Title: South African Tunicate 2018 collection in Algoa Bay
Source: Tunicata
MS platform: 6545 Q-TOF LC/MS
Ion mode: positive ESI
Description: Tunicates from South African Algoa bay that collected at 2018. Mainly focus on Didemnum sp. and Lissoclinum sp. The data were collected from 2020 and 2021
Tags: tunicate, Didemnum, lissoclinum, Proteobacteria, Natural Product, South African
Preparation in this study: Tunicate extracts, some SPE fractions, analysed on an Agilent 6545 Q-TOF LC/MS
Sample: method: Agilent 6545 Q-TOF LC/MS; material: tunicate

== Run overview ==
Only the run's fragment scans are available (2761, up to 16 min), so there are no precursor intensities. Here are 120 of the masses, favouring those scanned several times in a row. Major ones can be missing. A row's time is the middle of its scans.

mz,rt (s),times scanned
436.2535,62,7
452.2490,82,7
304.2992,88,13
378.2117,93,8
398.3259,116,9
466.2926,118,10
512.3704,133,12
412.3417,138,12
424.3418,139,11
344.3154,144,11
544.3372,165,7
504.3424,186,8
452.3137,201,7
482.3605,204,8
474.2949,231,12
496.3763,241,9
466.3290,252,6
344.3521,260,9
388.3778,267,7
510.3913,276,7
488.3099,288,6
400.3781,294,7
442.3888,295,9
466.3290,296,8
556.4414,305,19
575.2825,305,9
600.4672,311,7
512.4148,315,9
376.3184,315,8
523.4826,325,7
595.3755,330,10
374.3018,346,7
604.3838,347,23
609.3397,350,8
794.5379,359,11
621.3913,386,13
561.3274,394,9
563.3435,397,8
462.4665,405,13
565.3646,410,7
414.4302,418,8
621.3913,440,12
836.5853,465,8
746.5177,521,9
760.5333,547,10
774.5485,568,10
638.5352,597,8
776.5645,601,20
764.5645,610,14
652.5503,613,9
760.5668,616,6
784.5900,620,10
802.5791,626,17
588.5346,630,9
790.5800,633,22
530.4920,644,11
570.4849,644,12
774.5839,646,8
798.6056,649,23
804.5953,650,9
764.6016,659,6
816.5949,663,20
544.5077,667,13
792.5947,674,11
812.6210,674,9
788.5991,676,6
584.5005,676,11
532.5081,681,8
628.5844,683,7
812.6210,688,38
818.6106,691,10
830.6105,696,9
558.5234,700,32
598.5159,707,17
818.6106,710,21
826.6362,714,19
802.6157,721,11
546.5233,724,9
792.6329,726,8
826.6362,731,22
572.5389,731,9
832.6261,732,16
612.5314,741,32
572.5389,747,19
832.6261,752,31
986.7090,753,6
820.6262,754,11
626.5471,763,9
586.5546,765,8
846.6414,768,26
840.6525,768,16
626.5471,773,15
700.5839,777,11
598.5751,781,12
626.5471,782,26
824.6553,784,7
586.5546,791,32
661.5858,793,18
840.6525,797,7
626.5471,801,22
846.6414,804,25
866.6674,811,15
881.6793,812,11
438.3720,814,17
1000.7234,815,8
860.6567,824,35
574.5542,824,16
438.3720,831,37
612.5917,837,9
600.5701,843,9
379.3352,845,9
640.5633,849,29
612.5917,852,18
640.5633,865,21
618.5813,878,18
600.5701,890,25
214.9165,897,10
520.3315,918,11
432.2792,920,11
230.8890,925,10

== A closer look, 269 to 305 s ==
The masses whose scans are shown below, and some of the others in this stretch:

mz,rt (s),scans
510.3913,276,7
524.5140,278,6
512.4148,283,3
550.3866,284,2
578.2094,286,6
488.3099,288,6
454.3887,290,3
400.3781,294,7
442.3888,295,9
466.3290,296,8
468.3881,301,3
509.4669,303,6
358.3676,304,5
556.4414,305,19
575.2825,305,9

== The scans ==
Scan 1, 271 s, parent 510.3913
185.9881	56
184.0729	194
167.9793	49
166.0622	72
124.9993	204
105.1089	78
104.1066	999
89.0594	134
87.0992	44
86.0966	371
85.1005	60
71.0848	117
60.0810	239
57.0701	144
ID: Level 3: C26H56NO6P | [M+H]+ | LPC O-18:0 or isomer. Class: ether lysophosphatidylcholine.
Peaks:
- 184.0729 = C5H15NO4P+
- 124.9993 = C2H6O4P+
- 104.1066 = C5H14NO+
- 86.0966 = C5H12N+
- 85.1005 = C6H13+
- 71.0848 = C5H11+
- 60.0810 = C3H10N+
- 57.0701 = C4H9+

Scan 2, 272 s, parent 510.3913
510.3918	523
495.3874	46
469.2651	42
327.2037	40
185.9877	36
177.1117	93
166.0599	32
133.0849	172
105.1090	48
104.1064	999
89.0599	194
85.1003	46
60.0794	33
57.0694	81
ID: Ion C26H57NO6P+, likely [M+H]+ of C26H56NO6P; structure open. Class: Glycerophospholipids.
Peaks:
- 510.3918 = precursor
- 104.1064 = C5H14NO+
- 85.1003 = C6H13+
- 57.0694 = C4H9+

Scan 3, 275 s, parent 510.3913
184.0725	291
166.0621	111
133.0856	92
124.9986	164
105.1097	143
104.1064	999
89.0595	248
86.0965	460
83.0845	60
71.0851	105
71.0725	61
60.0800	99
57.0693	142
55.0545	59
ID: Ion C26H57NO6P+, likely [M+H]+ of C26H56NO6P; structure open. Class: Glycerophospholipids.
Peaks:
- 184.0725 = C5H15NO4P+
- 166.0621 = C5H13NO3P+
- 124.9986 = C2H6O4P+
- 104.1064 = C5H14NO+
- 86.0965 = C5H12N+
- 83.0845 = C6H11+
- 71.0851 = C5H11+
- 60.0800 = C3H10N+
- 57.0693 = C4H9+
- 55.0545 = C4H7+

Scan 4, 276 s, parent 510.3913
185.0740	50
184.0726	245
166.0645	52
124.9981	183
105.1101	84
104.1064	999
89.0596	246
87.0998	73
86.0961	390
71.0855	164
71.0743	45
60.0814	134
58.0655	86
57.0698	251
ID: Tentative composition C26H57NO6P+. Class: Glycerophospholipids.
Peaks:
- 184.0726 = C5H15NO4P+
- 104.1064 = C5H14NO+
- 86.0961 = C5H12N+
- 71.0855 = C5H11+
- 60.0814 = C3H10N+
- 58.0655 = C3H8N+
- 57.0698 = C4H9+

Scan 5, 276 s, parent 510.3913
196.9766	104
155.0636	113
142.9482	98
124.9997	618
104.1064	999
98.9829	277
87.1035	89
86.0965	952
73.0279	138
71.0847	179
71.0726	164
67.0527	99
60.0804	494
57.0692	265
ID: Tentative composition C26H57NO6P+. Class: Glycerophospholipids.
Peaks:
- 124.9997 = C2H6O4P+
- 104.1064 = C5H14NO+
- 98.9829 = H4O4P+
- 86.0965 = C5H12N+
- 73.0279 = C3H5O2+
- 71.0847 = C5H11+
- 60.0804 = C3H10N+
- 57.0692 = C4H9+

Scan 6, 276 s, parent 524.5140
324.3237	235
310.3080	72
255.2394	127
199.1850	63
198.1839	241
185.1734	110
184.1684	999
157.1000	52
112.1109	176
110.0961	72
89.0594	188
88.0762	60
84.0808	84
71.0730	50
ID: Low-mass fragments fit 157.1000 C12H13+, 112.1109 C7H14N+, 110.0961 C7H12N+, 89.0594 C4H9O2+, 88.0762 C4H10NO+, 84.0808 C5H10N+. Commonly read as 89.0594 (polyethylene glycol unit), though other structures fit. Tentative formulas, best first: C32H66N3O2+, score 0.12. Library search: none.

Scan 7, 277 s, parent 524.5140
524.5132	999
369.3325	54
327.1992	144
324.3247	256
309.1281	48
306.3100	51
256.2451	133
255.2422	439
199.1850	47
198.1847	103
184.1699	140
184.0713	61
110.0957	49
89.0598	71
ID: Low-mass fragments fit 110.0957 C7H12N+, 89.0598 C4H9O2+. Commonly read as 89.0598 (polyethylene glycol unit), though other structures fit. No confident formula. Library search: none.

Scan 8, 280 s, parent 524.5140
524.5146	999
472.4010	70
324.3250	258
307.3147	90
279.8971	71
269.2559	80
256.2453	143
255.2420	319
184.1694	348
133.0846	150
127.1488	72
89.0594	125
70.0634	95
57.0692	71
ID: Low-mass fragments fit 89.0594 C4H9O2+, 57.0692 C4H9+. Commonly read as 89.0594 (polyethylene glycol unit), though other structures fit. No confident formula. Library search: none.

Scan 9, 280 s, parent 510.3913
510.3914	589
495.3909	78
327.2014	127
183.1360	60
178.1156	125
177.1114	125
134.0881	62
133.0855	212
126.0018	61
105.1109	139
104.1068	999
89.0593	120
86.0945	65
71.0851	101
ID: Ion C26H57NO6P+, likely [M+H]+ of C26H56NO6P; structure open. A better scan would help confirm this.
Peaks:
- 510.3914 = precursor
- 104.1068 = C5H14NO+
- 71.0851 = C5H11+

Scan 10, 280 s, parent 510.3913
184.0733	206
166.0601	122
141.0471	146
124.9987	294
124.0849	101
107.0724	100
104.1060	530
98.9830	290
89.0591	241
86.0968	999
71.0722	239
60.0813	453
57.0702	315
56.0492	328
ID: Tentative composition C26H57NO6P+. Class: Glycerophospholipids.
Peaks:
- 184.0733 = C5H15NO4P+
- 124.9987 = C2H6O4P+
- 104.1060 = C5H14NO+
- 98.9830 = H4O4P+
- 86.0968 = C5H12N+
- 60.0813 = C3H10N+
- 57.0702 = C4H9+
- 56.0492 = C3H6N+

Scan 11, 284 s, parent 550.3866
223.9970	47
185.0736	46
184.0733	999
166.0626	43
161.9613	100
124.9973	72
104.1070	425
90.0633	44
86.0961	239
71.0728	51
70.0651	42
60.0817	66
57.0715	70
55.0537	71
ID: lysophosphatidylcholine; LPC 20:1; C28H56NO7P; [M+H]+. Double-bond position and branching are not determined.
Peaks:
- 184.0733 = C5H15NO4P+
- 166.0626 = C5H13NO3P+
- 104.1070 = C5H14NO+
- 86.0961 = C5H12N+
- 70.0651 = C4H8N+
- 55.0537 = C4H7+

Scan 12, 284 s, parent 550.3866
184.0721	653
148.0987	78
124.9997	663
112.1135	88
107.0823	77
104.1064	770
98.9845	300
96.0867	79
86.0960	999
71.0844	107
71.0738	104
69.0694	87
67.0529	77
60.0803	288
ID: LPC 20:1, C28H56NO7P, [M+H]+; lysophosphatidylcholine by its class-specific fragments. The chain is known only by its carbons and double bonds.
Peaks:
- 184.0721 = C5H15NO4P+
- 124.9997 = C2H6O4P+
- 104.1064 = C5H14NO+
- 98.9845 = H4O4P+
- 86.0960 = C5H12N+
- 71.0844 = C5H11+
- 69.0694 = C5H9+
- 60.0803 = C3H10N+

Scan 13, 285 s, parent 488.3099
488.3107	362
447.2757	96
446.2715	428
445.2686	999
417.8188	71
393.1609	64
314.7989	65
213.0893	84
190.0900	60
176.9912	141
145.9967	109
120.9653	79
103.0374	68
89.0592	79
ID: A weak lead: LPE O-18:1, C23H48NO6P, [M+Na]+.
Peaks:
- 488.3107 = precursor
- 445.2686 = C21H43NaO6P+ (loss of C2H5N)
- 176.9912 = C3H7NaO5P+
- 145.9967 = C2H6NNaO3P+

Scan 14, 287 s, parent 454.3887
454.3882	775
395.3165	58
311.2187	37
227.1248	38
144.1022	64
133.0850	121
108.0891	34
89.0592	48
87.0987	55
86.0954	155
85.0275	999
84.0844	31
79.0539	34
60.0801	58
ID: CAR 20:1, C27H51NO4, [M+H]+; acylcarnitine by its class-specific fragments.
Peaks:
- 454.3882 = precursor
- 144.1022 = C7H14NO2+
- 86.0954 = C5H12N+
- 85.0275 = C4H5O2+
- 60.0801 = C3H10N+

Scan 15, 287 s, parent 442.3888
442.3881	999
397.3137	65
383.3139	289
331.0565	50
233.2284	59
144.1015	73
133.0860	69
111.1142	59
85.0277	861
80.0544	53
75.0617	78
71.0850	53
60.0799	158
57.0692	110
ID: acylcarnitine; CAR 19:0; C26H51NO4; [M+H]+.
Peaks:
- 442.3881 = precursor
- 383.3139 = C23H43O4+ (loss of C3H9N)
- 144.1015 = C7H14NO2+
- 85.0277 = C4H5O2+
- 71.0850 = C5H11+
- 60.0799 = C3H10N+
- 57.0692 = C4H9+

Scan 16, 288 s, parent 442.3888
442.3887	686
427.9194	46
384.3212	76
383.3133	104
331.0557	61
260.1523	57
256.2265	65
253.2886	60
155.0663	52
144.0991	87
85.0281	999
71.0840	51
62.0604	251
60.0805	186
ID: Level 3: CAR 19:0 | C26H51NO4 | [M+H]+.
Peaks:
- 442.3887 = precursor
- 383.3133 = C23H43O4+ (loss of C3H9N)
- 256.2265 = C15H30NO2+ (loss of C11H22O2)
- 253.2886 = C18H37+ (loss of C8H15NO4)
- 85.0281 = C4H5O2+
- 62.0604 = C2H8NO+
- 60.0805 = C3H10N+

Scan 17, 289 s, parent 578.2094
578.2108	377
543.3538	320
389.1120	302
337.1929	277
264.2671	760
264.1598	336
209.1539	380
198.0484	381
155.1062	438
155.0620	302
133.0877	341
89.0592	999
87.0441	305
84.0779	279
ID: Low-mass fragments fit 155.1062 C9H15O2+, 89.0592 C4H9O2+, 87.0441 C4H7O2+. Commonly read as 89.0592 (polyethylene glycol unit), though other structures fit. No confident formula. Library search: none.

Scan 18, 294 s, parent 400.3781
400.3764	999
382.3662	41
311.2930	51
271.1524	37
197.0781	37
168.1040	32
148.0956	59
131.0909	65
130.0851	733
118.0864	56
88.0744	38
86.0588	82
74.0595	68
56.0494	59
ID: Ion C24H50NO3+, likely [M+H]+ of C24H49NO3; structure open. Class: Carboxylic acids and derivatives.
Peaks:
- 400.3764 = precursor
- 382.3662 = C24H48NO2+ (loss of H2O)
- 311.2930 = C20H39O2+ (loss of C4H11NO)
- 148.0956 = C6H14NO3+
- 130.0851 = C6H12NO2+
- 118.0864 = C5H12NO2+
- 88.0744 = C4H10NO+
- 86.0588 = C4H8NO+
- 74.0595 = C3H8NO+
- 56.0494 = C3H6N+

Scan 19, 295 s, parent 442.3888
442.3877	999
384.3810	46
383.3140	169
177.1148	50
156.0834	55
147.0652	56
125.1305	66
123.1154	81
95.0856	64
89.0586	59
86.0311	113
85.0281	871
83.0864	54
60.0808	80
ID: acylcarnitine; CAR 19:0; C26H51NO4; [M+H]+.
Peaks:
- 442.3877 = precursor
- 384.3810 = C24H50NO2+ (loss of C2H2O2)
- 383.3140 = C23H43O4+ (loss of C3H9N)
- 147.0652 = C6H11O4+
- 123.1154 = C9H15+
- 95.0856 = C7H11+
- 85.0281 = C4H5O2+
- 60.0808 = C3H10N+

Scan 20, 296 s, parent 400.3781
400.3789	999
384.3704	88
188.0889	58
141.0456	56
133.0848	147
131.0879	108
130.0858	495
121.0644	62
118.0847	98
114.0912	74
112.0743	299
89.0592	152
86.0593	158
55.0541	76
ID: Tentative composition C24H50NO3+.
Peaks:
- 400.3789 = precursor
- 130.0858 = C6H12NO2+
- 121.0644 = C8H9O+
- 114.0912 = C6H12NO+
- 112.0743 = C6H10NO+
- 86.0593 = C4H8NO+
- 55.0541 = C4H7+

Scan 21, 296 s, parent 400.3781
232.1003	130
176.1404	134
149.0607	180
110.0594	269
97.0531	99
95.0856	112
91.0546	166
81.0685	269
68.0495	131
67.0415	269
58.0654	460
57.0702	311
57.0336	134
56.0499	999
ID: Tentative composition C24H50NO3+.
Peaks:
- 110.0594 = C6H8NO+
- 95.0856 = C7H11+
- 91.0546 = C7H7+
- 68.0495 = C4H6N+
- 58.0654 = C3H8N+
- 57.0702 = C4H9+
- 57.0336 = C3H5O+
- 56.0499 = C3H6N+

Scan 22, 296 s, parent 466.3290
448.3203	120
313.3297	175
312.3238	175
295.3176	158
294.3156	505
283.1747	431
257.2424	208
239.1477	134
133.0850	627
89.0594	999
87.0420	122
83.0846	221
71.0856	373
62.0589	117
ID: A weak lead: LPE O-18:1, C23H48NO6P, [M+H]+.
Peaks:
- 312.3238 = C20H42NO+ (loss of C3H7O5P)
- 294.3156 = C20H40N+ (loss of C3H9O6P)
- 83.0846 = C6H11+
- 71.0856 = C5H11+
- 62.0589 = C2H8NO+

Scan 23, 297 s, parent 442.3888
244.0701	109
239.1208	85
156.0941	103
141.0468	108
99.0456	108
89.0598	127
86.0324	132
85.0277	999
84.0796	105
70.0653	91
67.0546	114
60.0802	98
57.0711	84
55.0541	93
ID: A weak lead: CAR 19:0, C26H51NO4, [M+H]+.
Peaks:
- 85.0277 = C4H5O2+
- 84.0796 = C5H10N+
- 70.0653 = C4H8N+
- 67.0546 = C5H7+
- 60.0802 = C3H10N+
- 55.0541 = C4H7+

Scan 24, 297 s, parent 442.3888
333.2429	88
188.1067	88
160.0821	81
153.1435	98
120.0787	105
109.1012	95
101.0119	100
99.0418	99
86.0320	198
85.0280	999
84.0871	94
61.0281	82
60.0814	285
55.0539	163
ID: Probably CAR 19:0, C26H51NO4, as [M+H]+.
Peaks:
- 109.1012 = C8H13+
- 85.0280 = C4H5O2+
- 61.0281 = C2H5O2+
- 60.0814 = C3H10N+
- 55.0539 = C4H7+

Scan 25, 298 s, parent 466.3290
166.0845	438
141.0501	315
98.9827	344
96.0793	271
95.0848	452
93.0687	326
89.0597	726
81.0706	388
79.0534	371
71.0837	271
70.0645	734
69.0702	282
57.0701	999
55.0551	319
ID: Tentative composition C23H49NO6P+.
Peaks:
- 95.0848 = C7H11+
- 93.0687 = C7H9+
- 79.0534 = C6H7+
- 70.0645 = C4H8N+
- 69.0702 = C5H9+
- 57.0701 = C4H9+

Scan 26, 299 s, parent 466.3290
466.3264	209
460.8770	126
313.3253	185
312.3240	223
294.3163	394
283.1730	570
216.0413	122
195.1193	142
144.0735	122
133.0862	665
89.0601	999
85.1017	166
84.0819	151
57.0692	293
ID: Ion C23H49NO6P+, likely [M+H]+ of C23H48NO6P; structure open. Class: Glycerophospholipids. A better scan would help confirm this.
Peaks:
- 466.3264 = precursor
- 312.3240 = C20H42NO+ (loss of C3H7O5P)
- 85.1017 = C6H13+
- 57.0692 = C4H9+

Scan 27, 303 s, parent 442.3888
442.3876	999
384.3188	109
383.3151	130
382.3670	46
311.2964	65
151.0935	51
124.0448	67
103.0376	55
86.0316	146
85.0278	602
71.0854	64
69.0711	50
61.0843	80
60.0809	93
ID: Level 3: CAR 19:0 | C26H51NO4 | [M+H]+.
Peaks:
- 442.3876 = precursor
- 383.3151 = C23H43O4+ (loss of C3H9N)
- 382.3670 = C24H48NO2+ (loss of C2H4O2)
- 103.0376 = C4H7O3+
- 85.0278 = C4H5O2+
- 71.0854 = C5H11+
- 60.0809 = C3H10N+

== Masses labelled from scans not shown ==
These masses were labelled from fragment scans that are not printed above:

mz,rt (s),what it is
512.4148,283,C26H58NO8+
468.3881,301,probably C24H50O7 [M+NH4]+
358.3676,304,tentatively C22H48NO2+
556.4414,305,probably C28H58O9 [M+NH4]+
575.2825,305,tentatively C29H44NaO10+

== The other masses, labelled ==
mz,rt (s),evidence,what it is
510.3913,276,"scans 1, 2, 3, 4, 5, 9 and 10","tentatively LPC O-18:0 or an isomer, C26H56NO6P [M+H]+"
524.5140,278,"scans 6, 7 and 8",unassigned
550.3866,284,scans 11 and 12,"LPC 20:1, C28H56NO7P [M+H]+"
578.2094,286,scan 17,unassigned
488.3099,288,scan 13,"tentatively LPE O-18:1, C23H48NO6P [M+Na]+"
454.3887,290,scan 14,"CAR 20:1, C27H51NO4 [M+H]+"
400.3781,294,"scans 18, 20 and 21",probably C24H49NO3 [M+H]+
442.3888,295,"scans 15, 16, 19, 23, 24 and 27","CAR 19:0, C26H51NO4 [M+H]+"
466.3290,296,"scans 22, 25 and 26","tentatively LPE O-18:1, C23H48NO6P [M+H]+"
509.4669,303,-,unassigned